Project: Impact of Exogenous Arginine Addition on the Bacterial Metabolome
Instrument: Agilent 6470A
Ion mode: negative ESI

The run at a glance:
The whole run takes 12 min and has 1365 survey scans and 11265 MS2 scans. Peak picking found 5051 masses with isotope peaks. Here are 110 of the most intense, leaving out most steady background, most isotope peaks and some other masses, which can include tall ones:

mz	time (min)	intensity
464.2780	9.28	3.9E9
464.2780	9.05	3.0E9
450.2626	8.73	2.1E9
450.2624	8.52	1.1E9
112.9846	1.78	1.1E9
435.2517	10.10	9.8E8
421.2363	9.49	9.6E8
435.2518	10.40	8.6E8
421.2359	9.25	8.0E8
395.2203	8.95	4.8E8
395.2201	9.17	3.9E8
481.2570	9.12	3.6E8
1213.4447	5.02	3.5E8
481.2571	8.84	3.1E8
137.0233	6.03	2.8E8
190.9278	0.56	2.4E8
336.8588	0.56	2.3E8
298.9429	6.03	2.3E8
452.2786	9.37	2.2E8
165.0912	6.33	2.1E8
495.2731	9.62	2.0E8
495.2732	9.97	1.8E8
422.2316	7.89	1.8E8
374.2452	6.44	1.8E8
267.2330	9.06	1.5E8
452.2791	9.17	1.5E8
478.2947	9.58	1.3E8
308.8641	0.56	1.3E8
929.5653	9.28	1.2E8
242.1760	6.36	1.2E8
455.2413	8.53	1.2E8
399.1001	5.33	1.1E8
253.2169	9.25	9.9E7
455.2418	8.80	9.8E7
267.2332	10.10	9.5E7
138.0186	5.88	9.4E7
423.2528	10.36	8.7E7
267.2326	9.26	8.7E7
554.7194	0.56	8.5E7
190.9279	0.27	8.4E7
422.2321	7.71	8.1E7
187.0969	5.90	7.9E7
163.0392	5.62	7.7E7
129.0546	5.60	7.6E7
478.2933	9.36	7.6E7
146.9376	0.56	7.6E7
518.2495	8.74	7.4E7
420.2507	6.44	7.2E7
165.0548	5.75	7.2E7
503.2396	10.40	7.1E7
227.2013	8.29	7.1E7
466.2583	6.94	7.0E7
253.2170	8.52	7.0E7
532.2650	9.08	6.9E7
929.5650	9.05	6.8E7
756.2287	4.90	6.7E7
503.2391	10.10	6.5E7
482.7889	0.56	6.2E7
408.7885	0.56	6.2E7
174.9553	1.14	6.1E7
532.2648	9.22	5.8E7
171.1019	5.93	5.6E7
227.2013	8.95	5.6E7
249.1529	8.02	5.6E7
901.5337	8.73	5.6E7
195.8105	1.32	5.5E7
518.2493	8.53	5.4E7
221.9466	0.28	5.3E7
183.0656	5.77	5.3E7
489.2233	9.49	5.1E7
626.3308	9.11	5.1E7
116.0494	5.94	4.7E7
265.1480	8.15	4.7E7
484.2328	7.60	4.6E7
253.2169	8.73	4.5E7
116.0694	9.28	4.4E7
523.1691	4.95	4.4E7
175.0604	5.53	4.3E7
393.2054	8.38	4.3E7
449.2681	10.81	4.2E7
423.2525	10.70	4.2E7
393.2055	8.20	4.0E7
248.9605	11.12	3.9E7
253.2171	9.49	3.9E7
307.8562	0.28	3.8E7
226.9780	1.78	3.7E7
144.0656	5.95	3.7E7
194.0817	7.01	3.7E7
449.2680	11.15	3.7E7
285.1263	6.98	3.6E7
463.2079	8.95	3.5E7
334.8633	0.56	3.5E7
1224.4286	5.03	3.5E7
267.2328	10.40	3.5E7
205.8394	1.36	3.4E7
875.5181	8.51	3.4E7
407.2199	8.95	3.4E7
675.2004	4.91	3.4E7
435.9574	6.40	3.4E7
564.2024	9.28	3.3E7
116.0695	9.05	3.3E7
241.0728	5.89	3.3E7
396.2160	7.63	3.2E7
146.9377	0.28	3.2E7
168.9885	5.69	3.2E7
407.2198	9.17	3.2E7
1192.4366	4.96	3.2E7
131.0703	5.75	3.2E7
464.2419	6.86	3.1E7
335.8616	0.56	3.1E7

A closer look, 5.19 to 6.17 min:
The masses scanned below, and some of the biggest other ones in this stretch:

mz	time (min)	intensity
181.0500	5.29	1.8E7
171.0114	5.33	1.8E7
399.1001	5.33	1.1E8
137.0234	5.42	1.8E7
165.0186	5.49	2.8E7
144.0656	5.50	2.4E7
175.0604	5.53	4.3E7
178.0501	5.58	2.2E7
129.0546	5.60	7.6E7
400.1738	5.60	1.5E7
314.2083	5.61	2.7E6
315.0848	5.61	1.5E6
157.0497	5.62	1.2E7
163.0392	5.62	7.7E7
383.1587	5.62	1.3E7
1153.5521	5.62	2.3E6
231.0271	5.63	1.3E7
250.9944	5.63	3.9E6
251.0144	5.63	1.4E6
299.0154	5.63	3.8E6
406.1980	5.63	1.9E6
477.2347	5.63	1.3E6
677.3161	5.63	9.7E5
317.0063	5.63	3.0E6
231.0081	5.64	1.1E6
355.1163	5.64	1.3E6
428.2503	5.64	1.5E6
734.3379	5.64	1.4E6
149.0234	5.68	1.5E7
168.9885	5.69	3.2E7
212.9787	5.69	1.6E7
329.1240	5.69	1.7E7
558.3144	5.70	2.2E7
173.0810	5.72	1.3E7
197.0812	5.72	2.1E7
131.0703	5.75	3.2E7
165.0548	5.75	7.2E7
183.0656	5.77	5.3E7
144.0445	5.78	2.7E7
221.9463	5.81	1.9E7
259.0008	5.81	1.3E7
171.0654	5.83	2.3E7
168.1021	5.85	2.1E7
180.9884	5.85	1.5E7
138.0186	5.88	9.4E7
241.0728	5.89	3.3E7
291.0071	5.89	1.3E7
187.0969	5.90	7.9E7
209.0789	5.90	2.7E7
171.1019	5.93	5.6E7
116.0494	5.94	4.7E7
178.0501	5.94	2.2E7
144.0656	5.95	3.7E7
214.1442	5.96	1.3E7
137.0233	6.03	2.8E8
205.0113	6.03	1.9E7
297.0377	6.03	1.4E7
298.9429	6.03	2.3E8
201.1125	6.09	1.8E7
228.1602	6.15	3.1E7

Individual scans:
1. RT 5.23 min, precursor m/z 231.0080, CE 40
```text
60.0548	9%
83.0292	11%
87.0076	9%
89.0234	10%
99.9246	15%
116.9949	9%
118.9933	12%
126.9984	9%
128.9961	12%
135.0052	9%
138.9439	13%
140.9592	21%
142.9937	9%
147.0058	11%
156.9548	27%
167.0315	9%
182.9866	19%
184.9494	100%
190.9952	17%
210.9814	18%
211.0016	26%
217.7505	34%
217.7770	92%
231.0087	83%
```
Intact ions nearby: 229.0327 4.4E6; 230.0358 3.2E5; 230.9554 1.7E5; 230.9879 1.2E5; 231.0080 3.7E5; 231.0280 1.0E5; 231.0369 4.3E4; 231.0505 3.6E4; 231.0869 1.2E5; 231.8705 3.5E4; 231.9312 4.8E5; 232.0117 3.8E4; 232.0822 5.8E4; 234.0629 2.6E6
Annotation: Likely inorganic or metal-containing ion. A better scan would help confirm this. Confidence 0.78. The spectrum may be mixed.

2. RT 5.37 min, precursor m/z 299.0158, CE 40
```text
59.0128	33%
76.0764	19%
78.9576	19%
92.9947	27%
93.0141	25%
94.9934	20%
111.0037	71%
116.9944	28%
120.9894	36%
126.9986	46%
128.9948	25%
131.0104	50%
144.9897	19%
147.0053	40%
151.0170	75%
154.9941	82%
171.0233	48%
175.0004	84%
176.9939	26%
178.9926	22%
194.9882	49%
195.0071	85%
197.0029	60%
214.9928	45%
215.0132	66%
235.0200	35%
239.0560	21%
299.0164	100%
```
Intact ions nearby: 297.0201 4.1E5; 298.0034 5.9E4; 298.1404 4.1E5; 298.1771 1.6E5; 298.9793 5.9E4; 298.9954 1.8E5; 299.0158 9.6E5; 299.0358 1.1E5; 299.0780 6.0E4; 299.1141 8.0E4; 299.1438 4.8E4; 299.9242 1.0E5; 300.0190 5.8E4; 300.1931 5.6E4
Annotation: Composition C8H6F7O4-; not identified further. Confidence 0.99.
Assigned peaks:
59.0128 C2H3O2-
92.9947 C3F3-
116.9944 C5F3-
120.9894 C4F3O-
131.0104 C6H2F3-
147.0053 C6H2F3O-
171.0233 C6H4F5-
175.0004 C4H3F4O3-
235.0200 C7H5F6O2- (CHFO2 lost)
299.0164 precursor

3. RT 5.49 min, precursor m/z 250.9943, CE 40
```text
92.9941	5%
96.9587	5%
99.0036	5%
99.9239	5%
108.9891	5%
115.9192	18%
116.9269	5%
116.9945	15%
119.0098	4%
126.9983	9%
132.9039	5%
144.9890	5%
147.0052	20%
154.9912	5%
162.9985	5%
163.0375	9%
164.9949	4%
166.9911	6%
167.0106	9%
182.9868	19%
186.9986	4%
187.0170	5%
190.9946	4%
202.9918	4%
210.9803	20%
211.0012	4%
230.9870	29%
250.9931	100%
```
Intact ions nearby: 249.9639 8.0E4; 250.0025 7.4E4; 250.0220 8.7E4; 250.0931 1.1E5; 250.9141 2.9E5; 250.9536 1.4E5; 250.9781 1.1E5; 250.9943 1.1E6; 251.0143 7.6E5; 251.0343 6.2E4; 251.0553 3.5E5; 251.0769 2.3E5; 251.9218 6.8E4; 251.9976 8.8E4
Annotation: Tentative composition C7H2F7O2-. The spectrum may be mixed.

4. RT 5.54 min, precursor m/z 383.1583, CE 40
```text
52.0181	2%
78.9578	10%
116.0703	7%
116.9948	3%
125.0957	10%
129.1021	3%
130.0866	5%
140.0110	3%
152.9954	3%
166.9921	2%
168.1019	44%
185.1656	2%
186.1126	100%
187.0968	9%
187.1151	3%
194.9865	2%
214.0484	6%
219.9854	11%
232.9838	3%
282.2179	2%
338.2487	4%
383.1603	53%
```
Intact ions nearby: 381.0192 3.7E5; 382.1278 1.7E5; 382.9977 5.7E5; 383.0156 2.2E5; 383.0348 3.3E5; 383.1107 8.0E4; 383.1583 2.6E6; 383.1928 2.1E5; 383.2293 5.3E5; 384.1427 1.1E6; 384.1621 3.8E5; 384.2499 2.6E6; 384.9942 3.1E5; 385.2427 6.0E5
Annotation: Likely formula C14H29N2O8P ([M-H]-, ion C14H28N2O8P-). Confidence 0.77.
Assigned peaks:
78.9578 O3P-
116.0703 C5H10NO2-
125.0957 C8H13O-
130.0866 C6H12NO2-
168.1019 C9H14NO2-
186.1126 C9H16NO3-
187.0968 C9H15O4-
214.0484 C5H13NO6P-
383.1603 precursor

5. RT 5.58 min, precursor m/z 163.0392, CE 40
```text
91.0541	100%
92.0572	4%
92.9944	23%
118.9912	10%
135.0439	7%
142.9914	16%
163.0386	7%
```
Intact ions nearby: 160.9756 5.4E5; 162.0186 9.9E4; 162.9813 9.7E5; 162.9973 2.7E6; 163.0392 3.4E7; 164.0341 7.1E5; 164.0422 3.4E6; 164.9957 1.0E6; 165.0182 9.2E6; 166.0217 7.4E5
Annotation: Likely formula C9H8O3 ([M-H]-, ion C9H7O3-). Confidence 0.77.
Structure candidates for C9H8O3 [M-H]-, most likely first:
Phenylpyruvic acid, O=C(O)C(=O)Cc1ccccc1 (0.14)
3-ethenyl-4-[(Z)-prop-1-enyl]furan-2,5-dione, C=CC1=C(C=CC)C(=O)OC1=O (0.03)
other (0.83)
Assigned peaks:
91.0541 C7H7- (C2O3 lost)
135.0439 C8H7O2- (CO lost)
163.0386 precursor

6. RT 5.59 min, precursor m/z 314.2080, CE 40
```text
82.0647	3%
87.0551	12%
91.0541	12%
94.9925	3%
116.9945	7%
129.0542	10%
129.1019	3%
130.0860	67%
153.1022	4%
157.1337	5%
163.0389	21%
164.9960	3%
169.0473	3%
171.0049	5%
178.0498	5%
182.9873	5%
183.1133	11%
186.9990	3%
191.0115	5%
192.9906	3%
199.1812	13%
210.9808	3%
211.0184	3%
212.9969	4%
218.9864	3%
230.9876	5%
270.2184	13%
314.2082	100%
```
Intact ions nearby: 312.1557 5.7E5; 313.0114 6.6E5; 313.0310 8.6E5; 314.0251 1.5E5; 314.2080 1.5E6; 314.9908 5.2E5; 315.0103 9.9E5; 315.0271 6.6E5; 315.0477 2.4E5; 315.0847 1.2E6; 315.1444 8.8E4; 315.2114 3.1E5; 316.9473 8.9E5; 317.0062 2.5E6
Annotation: Likely formula C15H29N3O4 ([M-H]-, ion C15H28N3O4-). Confidence 0.98.
Assigned peaks:
82.0647 C5H8N-
87.0551 C3H7N2O-
91.0541 C7H7-
116.9945 C2HN2O4-
129.0542 C6H9O3-
129.1019 C6H13N2O-
130.0860 C6H12NO2-
153.1022 C8H13N2O-
157.1337 C8H17N2O-
163.0389 C9H7O3-
183.1133 C9H15N2O2-
199.1812 C11H23N2O-
270.2184 C14H28N3O2- (CO2 lost)
314.2082 precursor

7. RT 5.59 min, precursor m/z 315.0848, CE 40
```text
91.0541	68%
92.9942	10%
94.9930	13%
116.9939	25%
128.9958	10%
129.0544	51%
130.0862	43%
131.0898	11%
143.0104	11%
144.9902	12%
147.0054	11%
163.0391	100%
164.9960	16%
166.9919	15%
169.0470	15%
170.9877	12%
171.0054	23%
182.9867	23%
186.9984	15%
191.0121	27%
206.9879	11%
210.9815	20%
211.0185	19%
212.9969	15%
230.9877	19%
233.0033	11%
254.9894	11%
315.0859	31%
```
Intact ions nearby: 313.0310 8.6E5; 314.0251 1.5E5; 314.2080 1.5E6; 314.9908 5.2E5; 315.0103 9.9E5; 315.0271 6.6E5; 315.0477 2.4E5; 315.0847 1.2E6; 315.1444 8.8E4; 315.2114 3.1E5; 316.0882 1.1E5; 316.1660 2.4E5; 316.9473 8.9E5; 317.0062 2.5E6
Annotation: Tentative composition C15H14F3O4-. Confidence 0.56. The spectrum may be mixed.
Assigned peaks:
91.0541 C7H7-
92.9942 C3F3-
116.9939 C5F3-
129.0544 C6H9O3-
143.0104 C7H2F3-
211.0185 C10H5F2O3-
315.0859 precursor

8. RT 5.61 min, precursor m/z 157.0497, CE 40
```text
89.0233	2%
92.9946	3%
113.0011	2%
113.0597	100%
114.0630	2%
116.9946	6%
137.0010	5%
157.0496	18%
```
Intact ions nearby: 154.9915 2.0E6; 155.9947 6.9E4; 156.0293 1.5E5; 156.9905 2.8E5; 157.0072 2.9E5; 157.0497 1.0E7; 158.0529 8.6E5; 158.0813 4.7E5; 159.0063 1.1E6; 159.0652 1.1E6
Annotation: Likely formula C7H10O4 ([M-H]-, ion C7H9O4-). Confidence 0.88.
Assigned peaks:
113.0597 C6H9O2- (CO2 lost)
157.0496 precursor

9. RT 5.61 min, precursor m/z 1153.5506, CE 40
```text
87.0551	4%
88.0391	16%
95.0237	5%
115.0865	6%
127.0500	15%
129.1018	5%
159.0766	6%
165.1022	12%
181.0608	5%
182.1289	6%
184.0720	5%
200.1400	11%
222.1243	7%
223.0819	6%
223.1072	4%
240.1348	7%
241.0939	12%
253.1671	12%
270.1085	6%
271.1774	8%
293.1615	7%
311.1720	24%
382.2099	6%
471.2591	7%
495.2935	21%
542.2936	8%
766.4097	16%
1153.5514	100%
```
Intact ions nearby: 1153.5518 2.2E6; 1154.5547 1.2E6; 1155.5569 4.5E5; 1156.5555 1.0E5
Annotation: Not annotated.

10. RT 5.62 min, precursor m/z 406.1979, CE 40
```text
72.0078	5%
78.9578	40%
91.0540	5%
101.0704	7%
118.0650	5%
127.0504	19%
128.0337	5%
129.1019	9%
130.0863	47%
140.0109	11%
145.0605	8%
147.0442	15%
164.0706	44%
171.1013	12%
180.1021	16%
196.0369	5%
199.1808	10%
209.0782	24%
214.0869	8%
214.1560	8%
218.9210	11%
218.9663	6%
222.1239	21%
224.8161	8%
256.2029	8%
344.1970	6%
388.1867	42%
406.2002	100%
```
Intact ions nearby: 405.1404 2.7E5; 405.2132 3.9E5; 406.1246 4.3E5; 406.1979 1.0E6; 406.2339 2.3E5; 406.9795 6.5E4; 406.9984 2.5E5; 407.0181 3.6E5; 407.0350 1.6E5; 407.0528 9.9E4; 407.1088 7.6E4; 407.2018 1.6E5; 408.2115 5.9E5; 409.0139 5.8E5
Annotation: [M-H]- of C20H29N3O6; a weak lead is Glu-Ile-Phe, CCC(C)C(NC(=O)C(N)CCC(=O)O)C(=O)NC(Cc1ccccc1)C(=O)O or something close to it. Confidence 0.52. Likely class: Polypeptides.
Assigned peaks:
72.0078 C2H2NO2-
91.0540 C7H7-
101.0704 C4H9N2O-
118.0650 C8H8N-
127.0504 C5H7N2O2-
128.0337 C5H6NO3-
129.1019 C6H13N2O-
130.0863 C6H12NO2-
145.0605 C5H9N2O3-
147.0442 C9H7O2-
164.0706 C9H10NO2-
171.1013 C9H15O3-
180.1021 C10H14NO2-
199.1808 C11H23N2O-
209.0782 C6H13N2O6-
214.0869 C13H12NO2-
214.1560 C10H20N3O2-
222.1239 C11H16N3O2-
344.1970 C19H26N3O3- (CH2O3 lost)
388.1867 C20H26N3O5- (H2O lost)
406.2002 precursor

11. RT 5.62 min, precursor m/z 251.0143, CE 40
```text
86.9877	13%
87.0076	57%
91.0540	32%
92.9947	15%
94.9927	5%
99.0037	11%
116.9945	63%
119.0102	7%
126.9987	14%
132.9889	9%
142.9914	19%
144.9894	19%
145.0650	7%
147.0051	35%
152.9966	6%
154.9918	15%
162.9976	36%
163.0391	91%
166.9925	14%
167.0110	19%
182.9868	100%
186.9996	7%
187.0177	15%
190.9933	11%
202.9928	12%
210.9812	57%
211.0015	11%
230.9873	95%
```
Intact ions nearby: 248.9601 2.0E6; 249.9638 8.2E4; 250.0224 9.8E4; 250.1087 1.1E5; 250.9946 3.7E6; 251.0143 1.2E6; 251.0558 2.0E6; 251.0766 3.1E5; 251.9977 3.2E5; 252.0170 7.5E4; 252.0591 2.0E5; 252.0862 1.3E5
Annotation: Unknown. The spectrum may be mixed.

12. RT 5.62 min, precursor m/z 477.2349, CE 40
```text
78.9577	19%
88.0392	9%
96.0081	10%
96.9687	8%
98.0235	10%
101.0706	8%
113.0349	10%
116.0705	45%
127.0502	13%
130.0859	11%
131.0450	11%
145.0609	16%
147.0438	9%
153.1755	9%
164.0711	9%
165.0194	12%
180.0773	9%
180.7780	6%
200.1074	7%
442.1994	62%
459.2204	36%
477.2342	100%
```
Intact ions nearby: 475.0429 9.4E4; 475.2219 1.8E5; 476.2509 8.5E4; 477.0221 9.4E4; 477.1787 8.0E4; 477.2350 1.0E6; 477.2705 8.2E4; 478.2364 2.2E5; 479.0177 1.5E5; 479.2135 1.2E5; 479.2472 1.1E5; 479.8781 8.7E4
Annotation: Tentative composition C23H33N4O7-. Confidence 0.80. Likely class: Polypeptides.
Assigned peaks:
88.0392 C3H6NO2-
96.0081 C4H2NO2-
98.0235 C4H4NO2-
101.0706 C4H9N2O-
113.0349 C4H5N2O2-
116.0705 C5H10NO2-
127.0502 C5H7N2O2-
130.0859 C6H12NO2-
131.0450 C4H7N2O3-
145.0609 C5H9N2O3-
147.0438 C9H7O2-
164.0711 C9H10NO2-
165.0194 C8H5O4-
180.0773 C8H10N3O2-
200.1074 C13H14NO-
442.1994 C23H28N3O6- (H2O + NH3 lost)
459.2204 C23H31N4O6- (H2O lost)
477.2342 precursor

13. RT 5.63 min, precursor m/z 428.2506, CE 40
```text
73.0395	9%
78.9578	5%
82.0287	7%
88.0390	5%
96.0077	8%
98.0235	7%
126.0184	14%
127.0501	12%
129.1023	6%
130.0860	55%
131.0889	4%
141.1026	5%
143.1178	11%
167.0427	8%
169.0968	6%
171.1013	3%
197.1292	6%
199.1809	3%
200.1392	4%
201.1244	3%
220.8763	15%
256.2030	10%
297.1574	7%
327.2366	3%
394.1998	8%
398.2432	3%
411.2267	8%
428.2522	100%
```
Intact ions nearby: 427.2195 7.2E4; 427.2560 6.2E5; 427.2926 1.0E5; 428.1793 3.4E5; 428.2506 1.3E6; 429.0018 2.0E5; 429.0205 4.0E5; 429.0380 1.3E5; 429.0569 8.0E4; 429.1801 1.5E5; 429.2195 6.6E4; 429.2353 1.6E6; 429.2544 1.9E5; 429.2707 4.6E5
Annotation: Likely formula C19H35N5O6 ([M-H]-, ion C19H34N5O6-). Confidence 0.93.
Assigned peaks:
73.0395 C2H5N2O-
82.0287 C4H4NO-
88.0390 C3H6NO2-
96.0077 C4H2NO2-
98.0235 C4H4NO2-
126.0184 C5H4NO3-
127.0501 C5H7N2O2-
129.1023 C6H13N2O-
130.0860 C6H12NO2-
141.1026 C7H13N2O-
143.1178 C7H15N2O-
169.0968 C8H13N2O2-
171.1013 C9H15O3-
197.1292 C10H17N2O2-
199.1809 C11H23N2O-
200.1392 C9H18N3O2-
201.1244 C9H17N2O3-
256.2030 C13H26N3O2-
327.2366 C16H31N4O3-
428.2522 precursor

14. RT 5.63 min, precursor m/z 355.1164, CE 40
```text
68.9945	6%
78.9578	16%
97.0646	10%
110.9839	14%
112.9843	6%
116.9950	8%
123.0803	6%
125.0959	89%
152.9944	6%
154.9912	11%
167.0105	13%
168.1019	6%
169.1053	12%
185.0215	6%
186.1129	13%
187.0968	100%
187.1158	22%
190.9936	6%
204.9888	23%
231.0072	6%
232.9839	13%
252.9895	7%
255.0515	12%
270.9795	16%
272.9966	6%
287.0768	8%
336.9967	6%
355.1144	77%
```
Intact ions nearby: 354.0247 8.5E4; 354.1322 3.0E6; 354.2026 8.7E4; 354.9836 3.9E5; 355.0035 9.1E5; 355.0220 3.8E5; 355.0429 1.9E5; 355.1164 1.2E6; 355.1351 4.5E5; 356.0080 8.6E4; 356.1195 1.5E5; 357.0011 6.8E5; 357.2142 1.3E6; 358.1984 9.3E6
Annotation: Likely formula C13H25O9P ([M-H]-, ion C13H24O9P-). Confidence 0.93. Likely class: Glycerophospholipids.
Structure candidates for C13H25O9P [M-H]-, most likely first:
COP(=O)(O)OCC(O)COC(=O)CCCCCCCC(=O)O (in silico) (0.07)
COP(=O)(O)OCC(CO)OC(=O)CCCCCCCC(=O)O (in silico) (0.03)
other (0.90)
Assigned peaks:
78.9578 O3P-
97.0646 C6H9O-
110.9839 CH4O4P-
123.0803 C8H11O-
125.0959 C8H13O-
152.9944 C3H6O5P-
167.0105 C4H8O5P-
185.0215 C4H10O6P-
187.0968 C9H15O4-
355.1144 precursor

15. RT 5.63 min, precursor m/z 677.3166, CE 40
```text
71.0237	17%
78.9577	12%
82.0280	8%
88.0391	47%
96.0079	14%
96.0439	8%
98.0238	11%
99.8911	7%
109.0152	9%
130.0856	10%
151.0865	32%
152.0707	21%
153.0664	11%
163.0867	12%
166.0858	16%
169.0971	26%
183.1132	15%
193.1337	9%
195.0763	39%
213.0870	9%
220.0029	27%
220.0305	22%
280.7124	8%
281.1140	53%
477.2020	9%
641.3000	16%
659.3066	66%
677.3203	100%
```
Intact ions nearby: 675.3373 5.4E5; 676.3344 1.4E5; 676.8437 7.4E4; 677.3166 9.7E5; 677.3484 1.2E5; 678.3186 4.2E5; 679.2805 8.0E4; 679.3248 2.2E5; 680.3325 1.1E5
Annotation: Neutral losses: H2O to 659.3066. Formula candidates: C29H50N4O12P-, score 0.09.

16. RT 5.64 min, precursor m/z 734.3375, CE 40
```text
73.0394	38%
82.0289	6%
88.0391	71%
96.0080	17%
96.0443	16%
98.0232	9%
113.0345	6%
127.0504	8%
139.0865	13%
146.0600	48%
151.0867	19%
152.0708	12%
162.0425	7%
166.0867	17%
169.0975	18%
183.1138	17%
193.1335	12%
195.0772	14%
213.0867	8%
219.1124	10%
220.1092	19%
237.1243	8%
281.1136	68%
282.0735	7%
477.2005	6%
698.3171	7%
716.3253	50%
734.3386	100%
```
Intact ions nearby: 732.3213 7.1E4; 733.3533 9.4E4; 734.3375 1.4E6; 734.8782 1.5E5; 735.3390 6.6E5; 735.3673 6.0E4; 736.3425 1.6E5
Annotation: Neutral losses: H2O to 716.3253.

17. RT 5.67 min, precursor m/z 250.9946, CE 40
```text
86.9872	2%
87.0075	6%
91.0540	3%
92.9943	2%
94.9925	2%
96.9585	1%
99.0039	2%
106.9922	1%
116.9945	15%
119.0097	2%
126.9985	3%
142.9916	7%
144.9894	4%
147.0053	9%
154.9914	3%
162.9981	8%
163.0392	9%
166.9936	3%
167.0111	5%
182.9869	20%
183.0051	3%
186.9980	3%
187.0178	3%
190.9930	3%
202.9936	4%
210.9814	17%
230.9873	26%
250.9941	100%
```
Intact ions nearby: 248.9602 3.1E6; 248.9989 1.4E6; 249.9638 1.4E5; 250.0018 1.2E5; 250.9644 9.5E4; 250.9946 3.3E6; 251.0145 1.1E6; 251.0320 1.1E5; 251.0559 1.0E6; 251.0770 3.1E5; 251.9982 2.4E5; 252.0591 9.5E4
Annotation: Tentative composition C7H2F7O2-. Confidence 0.75.
Assigned peaks:
86.9872 C3FO2-
92.9943 C3F3-
99.0039 C5HF2-
116.9945 C5F3-
119.0097 C5H2F3-
142.9916 C4F5-
154.9914 C5F5- (C2H2F2O2 lost)
162.9981 C4HF6- (C3HFO2 lost)
166.9936 C3HF6O- (C4HFO lost)
190.9930 C5HF6O- (C2HFO lost)
230.9873 C7HF6O2- (HF lost)
250.9941 precursor

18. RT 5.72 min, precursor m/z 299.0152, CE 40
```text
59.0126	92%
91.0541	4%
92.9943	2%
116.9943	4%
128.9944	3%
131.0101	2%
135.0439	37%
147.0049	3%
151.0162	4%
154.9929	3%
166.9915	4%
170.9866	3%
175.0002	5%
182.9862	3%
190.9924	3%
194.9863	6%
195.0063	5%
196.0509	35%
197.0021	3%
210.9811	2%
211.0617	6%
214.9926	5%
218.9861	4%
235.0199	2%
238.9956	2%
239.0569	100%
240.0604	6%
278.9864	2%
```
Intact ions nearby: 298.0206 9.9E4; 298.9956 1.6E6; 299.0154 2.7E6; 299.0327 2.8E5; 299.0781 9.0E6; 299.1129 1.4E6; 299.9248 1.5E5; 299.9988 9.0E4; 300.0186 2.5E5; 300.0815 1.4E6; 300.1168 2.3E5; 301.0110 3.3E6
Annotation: Composition C8H6F7O4-; not identified further. This ion alone may not settle the call. The spectrum may be mixed.

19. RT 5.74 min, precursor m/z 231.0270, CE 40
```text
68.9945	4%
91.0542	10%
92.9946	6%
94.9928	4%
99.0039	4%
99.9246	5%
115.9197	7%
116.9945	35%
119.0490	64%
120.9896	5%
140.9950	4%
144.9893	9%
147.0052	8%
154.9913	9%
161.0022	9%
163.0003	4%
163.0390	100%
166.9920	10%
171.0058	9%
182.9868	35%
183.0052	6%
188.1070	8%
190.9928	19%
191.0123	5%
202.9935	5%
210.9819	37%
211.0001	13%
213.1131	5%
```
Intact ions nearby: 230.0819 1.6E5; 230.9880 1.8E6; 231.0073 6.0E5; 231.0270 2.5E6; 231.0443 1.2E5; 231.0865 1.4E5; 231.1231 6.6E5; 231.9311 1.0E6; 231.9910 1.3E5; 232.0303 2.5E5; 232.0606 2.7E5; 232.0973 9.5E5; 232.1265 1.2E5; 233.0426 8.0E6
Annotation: Comes out with scan 5, and together they fit one molecule, C9H8O3, as [M-H]- there and [M-H+HCOONa]- here. So this ion is probably C10H8NaO5-.
Assigned peaks:
91.0542 C7H7-
92.9946 C3H2NaO2-
119.0490 C8H7O-
120.9896 C4H2NaO3-
147.0052 C6H4NaO3- (C4H4O2 lost)
163.0390 C9H7O3- (CHNaO2 lost)

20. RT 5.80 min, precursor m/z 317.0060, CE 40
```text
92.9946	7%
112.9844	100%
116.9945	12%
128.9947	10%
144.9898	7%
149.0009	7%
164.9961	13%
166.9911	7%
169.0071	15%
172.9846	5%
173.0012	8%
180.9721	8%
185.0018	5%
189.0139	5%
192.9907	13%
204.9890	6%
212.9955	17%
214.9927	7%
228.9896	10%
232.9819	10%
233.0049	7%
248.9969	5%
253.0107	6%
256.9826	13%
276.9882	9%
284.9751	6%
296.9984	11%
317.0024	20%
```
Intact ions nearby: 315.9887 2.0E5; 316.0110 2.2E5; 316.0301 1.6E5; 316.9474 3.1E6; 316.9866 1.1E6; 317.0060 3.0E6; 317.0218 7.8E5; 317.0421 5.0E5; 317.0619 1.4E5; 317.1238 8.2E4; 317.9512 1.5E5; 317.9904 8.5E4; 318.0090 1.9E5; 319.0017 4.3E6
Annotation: No confident match or formula. The spectrum may be mixed.

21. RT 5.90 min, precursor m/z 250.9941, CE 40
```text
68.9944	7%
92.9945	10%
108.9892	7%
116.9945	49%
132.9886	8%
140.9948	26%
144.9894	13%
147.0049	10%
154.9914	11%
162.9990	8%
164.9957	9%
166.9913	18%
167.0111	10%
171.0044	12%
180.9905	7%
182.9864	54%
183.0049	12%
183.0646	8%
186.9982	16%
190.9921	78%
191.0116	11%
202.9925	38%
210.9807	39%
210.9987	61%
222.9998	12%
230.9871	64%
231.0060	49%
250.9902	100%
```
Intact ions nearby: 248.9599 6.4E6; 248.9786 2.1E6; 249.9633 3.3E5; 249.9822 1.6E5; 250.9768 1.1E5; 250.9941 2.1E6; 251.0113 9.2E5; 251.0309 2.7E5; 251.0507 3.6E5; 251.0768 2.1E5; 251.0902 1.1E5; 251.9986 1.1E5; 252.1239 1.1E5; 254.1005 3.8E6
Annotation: Neutral losses: HF to 230.9871, CO to 222.9998.

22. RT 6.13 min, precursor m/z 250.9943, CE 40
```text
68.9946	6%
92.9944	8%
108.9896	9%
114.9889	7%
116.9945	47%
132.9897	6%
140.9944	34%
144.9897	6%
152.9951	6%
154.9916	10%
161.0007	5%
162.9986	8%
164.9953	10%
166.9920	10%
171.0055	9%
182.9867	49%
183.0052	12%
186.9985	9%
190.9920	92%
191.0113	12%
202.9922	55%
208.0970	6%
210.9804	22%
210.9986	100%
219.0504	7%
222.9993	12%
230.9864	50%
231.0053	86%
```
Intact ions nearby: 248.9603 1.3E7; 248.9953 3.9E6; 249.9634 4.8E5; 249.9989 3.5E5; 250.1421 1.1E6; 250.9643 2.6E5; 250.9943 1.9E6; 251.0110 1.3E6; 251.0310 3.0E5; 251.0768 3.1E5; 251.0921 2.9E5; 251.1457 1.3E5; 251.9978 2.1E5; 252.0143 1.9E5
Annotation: Neutral losses: HF to 230.9864. The spectrum may be mixed.

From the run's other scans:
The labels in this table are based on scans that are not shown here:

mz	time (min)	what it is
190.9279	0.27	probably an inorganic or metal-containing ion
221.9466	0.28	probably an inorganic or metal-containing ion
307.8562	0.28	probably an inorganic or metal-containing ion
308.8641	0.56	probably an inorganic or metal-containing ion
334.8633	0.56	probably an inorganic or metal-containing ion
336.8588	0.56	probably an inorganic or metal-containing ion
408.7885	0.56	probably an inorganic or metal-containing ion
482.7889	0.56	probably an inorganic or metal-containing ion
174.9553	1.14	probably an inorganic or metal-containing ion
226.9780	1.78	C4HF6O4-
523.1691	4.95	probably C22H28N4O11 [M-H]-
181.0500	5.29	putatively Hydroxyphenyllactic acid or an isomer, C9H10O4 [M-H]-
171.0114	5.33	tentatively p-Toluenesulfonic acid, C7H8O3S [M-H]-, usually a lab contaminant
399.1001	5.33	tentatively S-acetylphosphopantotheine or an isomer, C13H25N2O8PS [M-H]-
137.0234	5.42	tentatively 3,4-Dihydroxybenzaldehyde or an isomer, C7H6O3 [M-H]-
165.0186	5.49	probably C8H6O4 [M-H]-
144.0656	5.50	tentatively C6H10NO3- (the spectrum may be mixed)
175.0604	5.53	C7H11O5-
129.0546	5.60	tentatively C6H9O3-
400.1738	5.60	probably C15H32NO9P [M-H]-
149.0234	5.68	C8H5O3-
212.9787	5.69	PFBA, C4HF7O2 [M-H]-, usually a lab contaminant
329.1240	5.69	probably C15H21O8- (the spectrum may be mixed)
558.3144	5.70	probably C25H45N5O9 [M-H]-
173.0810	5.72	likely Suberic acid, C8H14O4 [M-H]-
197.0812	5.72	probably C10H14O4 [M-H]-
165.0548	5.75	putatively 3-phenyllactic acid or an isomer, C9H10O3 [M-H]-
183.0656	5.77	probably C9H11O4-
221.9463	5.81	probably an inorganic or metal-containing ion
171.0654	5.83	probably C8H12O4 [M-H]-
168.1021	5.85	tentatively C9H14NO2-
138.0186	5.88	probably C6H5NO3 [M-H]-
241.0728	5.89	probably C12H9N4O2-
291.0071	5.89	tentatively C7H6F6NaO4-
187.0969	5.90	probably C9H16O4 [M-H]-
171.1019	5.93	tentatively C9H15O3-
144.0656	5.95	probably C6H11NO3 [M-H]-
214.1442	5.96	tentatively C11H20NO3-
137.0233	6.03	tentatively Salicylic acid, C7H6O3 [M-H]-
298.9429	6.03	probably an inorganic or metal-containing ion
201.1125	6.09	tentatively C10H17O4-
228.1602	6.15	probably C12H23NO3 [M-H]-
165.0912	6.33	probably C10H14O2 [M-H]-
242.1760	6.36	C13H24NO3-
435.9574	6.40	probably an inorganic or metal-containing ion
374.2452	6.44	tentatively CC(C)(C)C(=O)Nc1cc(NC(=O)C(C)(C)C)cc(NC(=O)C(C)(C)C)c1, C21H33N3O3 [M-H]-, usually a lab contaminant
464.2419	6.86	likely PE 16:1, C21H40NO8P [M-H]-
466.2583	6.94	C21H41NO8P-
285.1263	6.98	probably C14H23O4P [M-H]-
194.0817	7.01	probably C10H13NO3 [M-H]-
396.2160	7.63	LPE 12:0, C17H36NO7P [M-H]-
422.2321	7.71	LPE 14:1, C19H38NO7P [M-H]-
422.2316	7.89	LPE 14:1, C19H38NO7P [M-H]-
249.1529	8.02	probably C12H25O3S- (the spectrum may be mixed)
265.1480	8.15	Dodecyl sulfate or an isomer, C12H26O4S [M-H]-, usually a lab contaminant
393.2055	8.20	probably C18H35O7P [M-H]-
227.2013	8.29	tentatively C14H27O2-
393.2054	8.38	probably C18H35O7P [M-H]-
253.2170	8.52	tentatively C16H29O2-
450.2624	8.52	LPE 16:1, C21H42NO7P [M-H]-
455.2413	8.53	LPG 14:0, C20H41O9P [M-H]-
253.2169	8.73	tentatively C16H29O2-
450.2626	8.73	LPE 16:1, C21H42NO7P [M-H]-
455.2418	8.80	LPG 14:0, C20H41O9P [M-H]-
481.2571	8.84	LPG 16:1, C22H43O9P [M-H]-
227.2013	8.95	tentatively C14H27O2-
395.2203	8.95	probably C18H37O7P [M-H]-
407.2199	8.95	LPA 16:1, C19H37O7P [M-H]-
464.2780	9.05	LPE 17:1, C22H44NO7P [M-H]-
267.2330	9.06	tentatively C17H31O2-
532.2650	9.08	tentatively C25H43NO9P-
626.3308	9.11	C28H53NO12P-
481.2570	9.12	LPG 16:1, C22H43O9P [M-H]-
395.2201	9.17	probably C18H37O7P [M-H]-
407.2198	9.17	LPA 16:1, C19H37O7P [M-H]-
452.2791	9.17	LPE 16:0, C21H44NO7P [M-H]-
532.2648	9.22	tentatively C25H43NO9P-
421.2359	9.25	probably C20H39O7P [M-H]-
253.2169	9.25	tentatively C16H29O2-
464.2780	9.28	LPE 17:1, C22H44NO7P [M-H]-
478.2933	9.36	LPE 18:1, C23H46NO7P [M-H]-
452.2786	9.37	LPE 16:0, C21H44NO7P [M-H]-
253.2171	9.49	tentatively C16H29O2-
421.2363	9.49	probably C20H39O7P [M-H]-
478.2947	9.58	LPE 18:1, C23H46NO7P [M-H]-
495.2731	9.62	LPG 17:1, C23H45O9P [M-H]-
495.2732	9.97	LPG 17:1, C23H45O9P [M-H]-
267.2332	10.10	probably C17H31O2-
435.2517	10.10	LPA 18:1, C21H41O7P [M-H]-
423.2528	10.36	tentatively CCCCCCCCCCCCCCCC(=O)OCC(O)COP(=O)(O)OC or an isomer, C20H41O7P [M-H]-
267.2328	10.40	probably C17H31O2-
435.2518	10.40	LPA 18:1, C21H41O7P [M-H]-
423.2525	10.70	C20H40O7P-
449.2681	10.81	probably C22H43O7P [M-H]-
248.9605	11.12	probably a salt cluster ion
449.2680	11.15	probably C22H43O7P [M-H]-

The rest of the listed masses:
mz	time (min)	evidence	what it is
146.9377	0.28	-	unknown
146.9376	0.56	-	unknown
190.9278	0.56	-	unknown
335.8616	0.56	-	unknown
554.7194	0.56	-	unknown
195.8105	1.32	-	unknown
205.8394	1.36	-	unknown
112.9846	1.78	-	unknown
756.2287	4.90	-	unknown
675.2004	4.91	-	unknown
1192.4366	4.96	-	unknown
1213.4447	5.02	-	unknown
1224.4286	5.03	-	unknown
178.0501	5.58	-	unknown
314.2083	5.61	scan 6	probably C15H29N3O4 [M-H]-
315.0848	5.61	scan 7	tentatively C15H14F3O4- (the spectrum may be mixed)
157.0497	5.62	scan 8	probably C7H10O4 [M-H]-
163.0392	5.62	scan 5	probably C9H8O3 [M-H]-
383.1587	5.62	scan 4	probably C14H29N2O8P [M-H]-
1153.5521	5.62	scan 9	unknown
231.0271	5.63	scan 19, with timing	probably [M-H+HCOONa]- of the molecule that gives 163.0392 (C9H8O3)
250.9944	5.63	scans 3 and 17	tentatively C7H2F7O2- (the spectrum may be mixed)
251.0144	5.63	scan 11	unknown
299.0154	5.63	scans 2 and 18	C8H6F7O4-
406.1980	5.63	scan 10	tentatively Glu-Ile-Phe or an isomer, C20H29N3O6 [M-H]-
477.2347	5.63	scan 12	tentatively C23H33N4O7-
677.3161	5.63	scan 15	unknown
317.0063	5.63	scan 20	unknown
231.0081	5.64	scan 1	probably an inorganic or metal-containing ion
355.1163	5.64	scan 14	probably C13H25O9P [M-H]-
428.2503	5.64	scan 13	probably C19H35N5O6 [M-H]-
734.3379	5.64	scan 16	unknown
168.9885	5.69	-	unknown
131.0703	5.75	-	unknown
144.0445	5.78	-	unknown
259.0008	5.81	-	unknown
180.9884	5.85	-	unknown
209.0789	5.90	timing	probably [M+Na-2H]- of the molecule that gives 187.0969 (C9H16O4)
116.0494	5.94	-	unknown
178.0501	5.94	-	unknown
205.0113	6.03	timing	probably [M-H+HCOONa]- of the molecule that gives 137.0233 (tentatively Salicylic acid)
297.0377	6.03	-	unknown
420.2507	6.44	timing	probably [M+HCOO]- of the molecule that gives 374.2452 (C21H33N3O3), usually a lab contaminant
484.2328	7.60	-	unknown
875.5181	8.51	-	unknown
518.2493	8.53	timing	probably [M-H+HCOONa]- of the molecule that gives 450.2624 (LPE 16:1)
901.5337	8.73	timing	probably [2M-H]- of the molecule that gives 450.2626 (LPE 16:1)
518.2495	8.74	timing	probably [M-H+HCOONa]- of the molecule that gives 450.2626 (LPE 16:1)
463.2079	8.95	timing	probably [M-H+HCOONa]- of the molecule that gives 395.2203 (C18H37O7P)
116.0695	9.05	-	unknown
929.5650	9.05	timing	probably [2M-H]- of the molecule that gives 464.2780 (LPE 17:1)
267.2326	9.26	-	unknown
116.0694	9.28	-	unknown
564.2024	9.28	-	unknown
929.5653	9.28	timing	probably [2M-H]- of the molecule that gives 464.2780 (LPE 17:1)
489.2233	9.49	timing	probably [M-H+HCOONa]- of the molecule that gives 421.2363 (C20H39O7P)
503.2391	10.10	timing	probably [M-H+HCOONa]- of the molecule that gives 435.2517 (LPA 18:1)
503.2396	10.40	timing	probably [M-H+HCOONa]- of the molecule that gives 435.2518 (LPA 18:1)

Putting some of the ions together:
- At 5.62 min, 2 masses probably come from one molecule, C9H8O3: 163.0392 [M-H]- and 231.0271 [M-H+HCOONa]-.
- At 5.90 min, 2 masses probably come from one molecule, C9H16O4: 187.0969 [M-H]- and 209.0789 [M+Na-2H]-.
- At 6.03 min, 2 masses probably come from one molecule, tentatively Salicylic acid (C7H6O3): 137.0233 [M-H]- and 205.0113 [M-H+HCOONa]-.
- At 6.44 min, 2 masses probably come from one molecule, tentatively CC(C)(C)C(=O)Nc1cc(NC(=O)C(C)(C)C)cc(NC(=O)C(C)(C)C)c1 (C21H33N3O3), usually a lab contaminant: 374.2452 [M-H]- and 420.2507 [M+HCOO]-.
- At 8.52 min, 2 masses probably come from one molecule, LPE 16:1 (C21H42NO7P): 450.2624 [M-H]- and 518.2493 [M-H+HCOONa]-.
- At 8.73 min, 3 masses probably come from one molecule, LPE 16:1 (C21H42NO7P): 450.2626 [M-H]-, 518.2495 [M-H+HCOONa]- and 901.5337 [2M-H]-.
- At 8.95 min, 2 masses probably come from one molecule, C18H37O7P: 395.2203 [M-H]- and 463.2079 [M-H+HCOONa]-.
- At 9.05 min, 2 masses probably come from one molecule, LPE 17:1 (C22H44NO7P): 464.2780 [M-H]- and 929.5650 [2M-H]-.
- At 9.28 min, 2 masses probably come from one molecule, LPE 17:1 (C22H44NO7P): 464.2780 [M-H]- and 929.5653 [2M-H]-.
- At 9.49 min, 2 masses probably come from one molecule, C20H39O7P: 421.2363 [M-H]- and 489.2233 [M-H+HCOONa]-.
- At 10.10 min, 2 masses probably come from one molecule, LPA 18:1 (C21H41O7P): 435.2517 [M-H]- and 503.2391 [M-H+HCOONa]-.
- At 10.40 min, 2 masses probably come from one molecule, LPA 18:1 (C21H41O7P): 435.2518 [M-H]- and 503.2396 [M-H+HCOONa]-.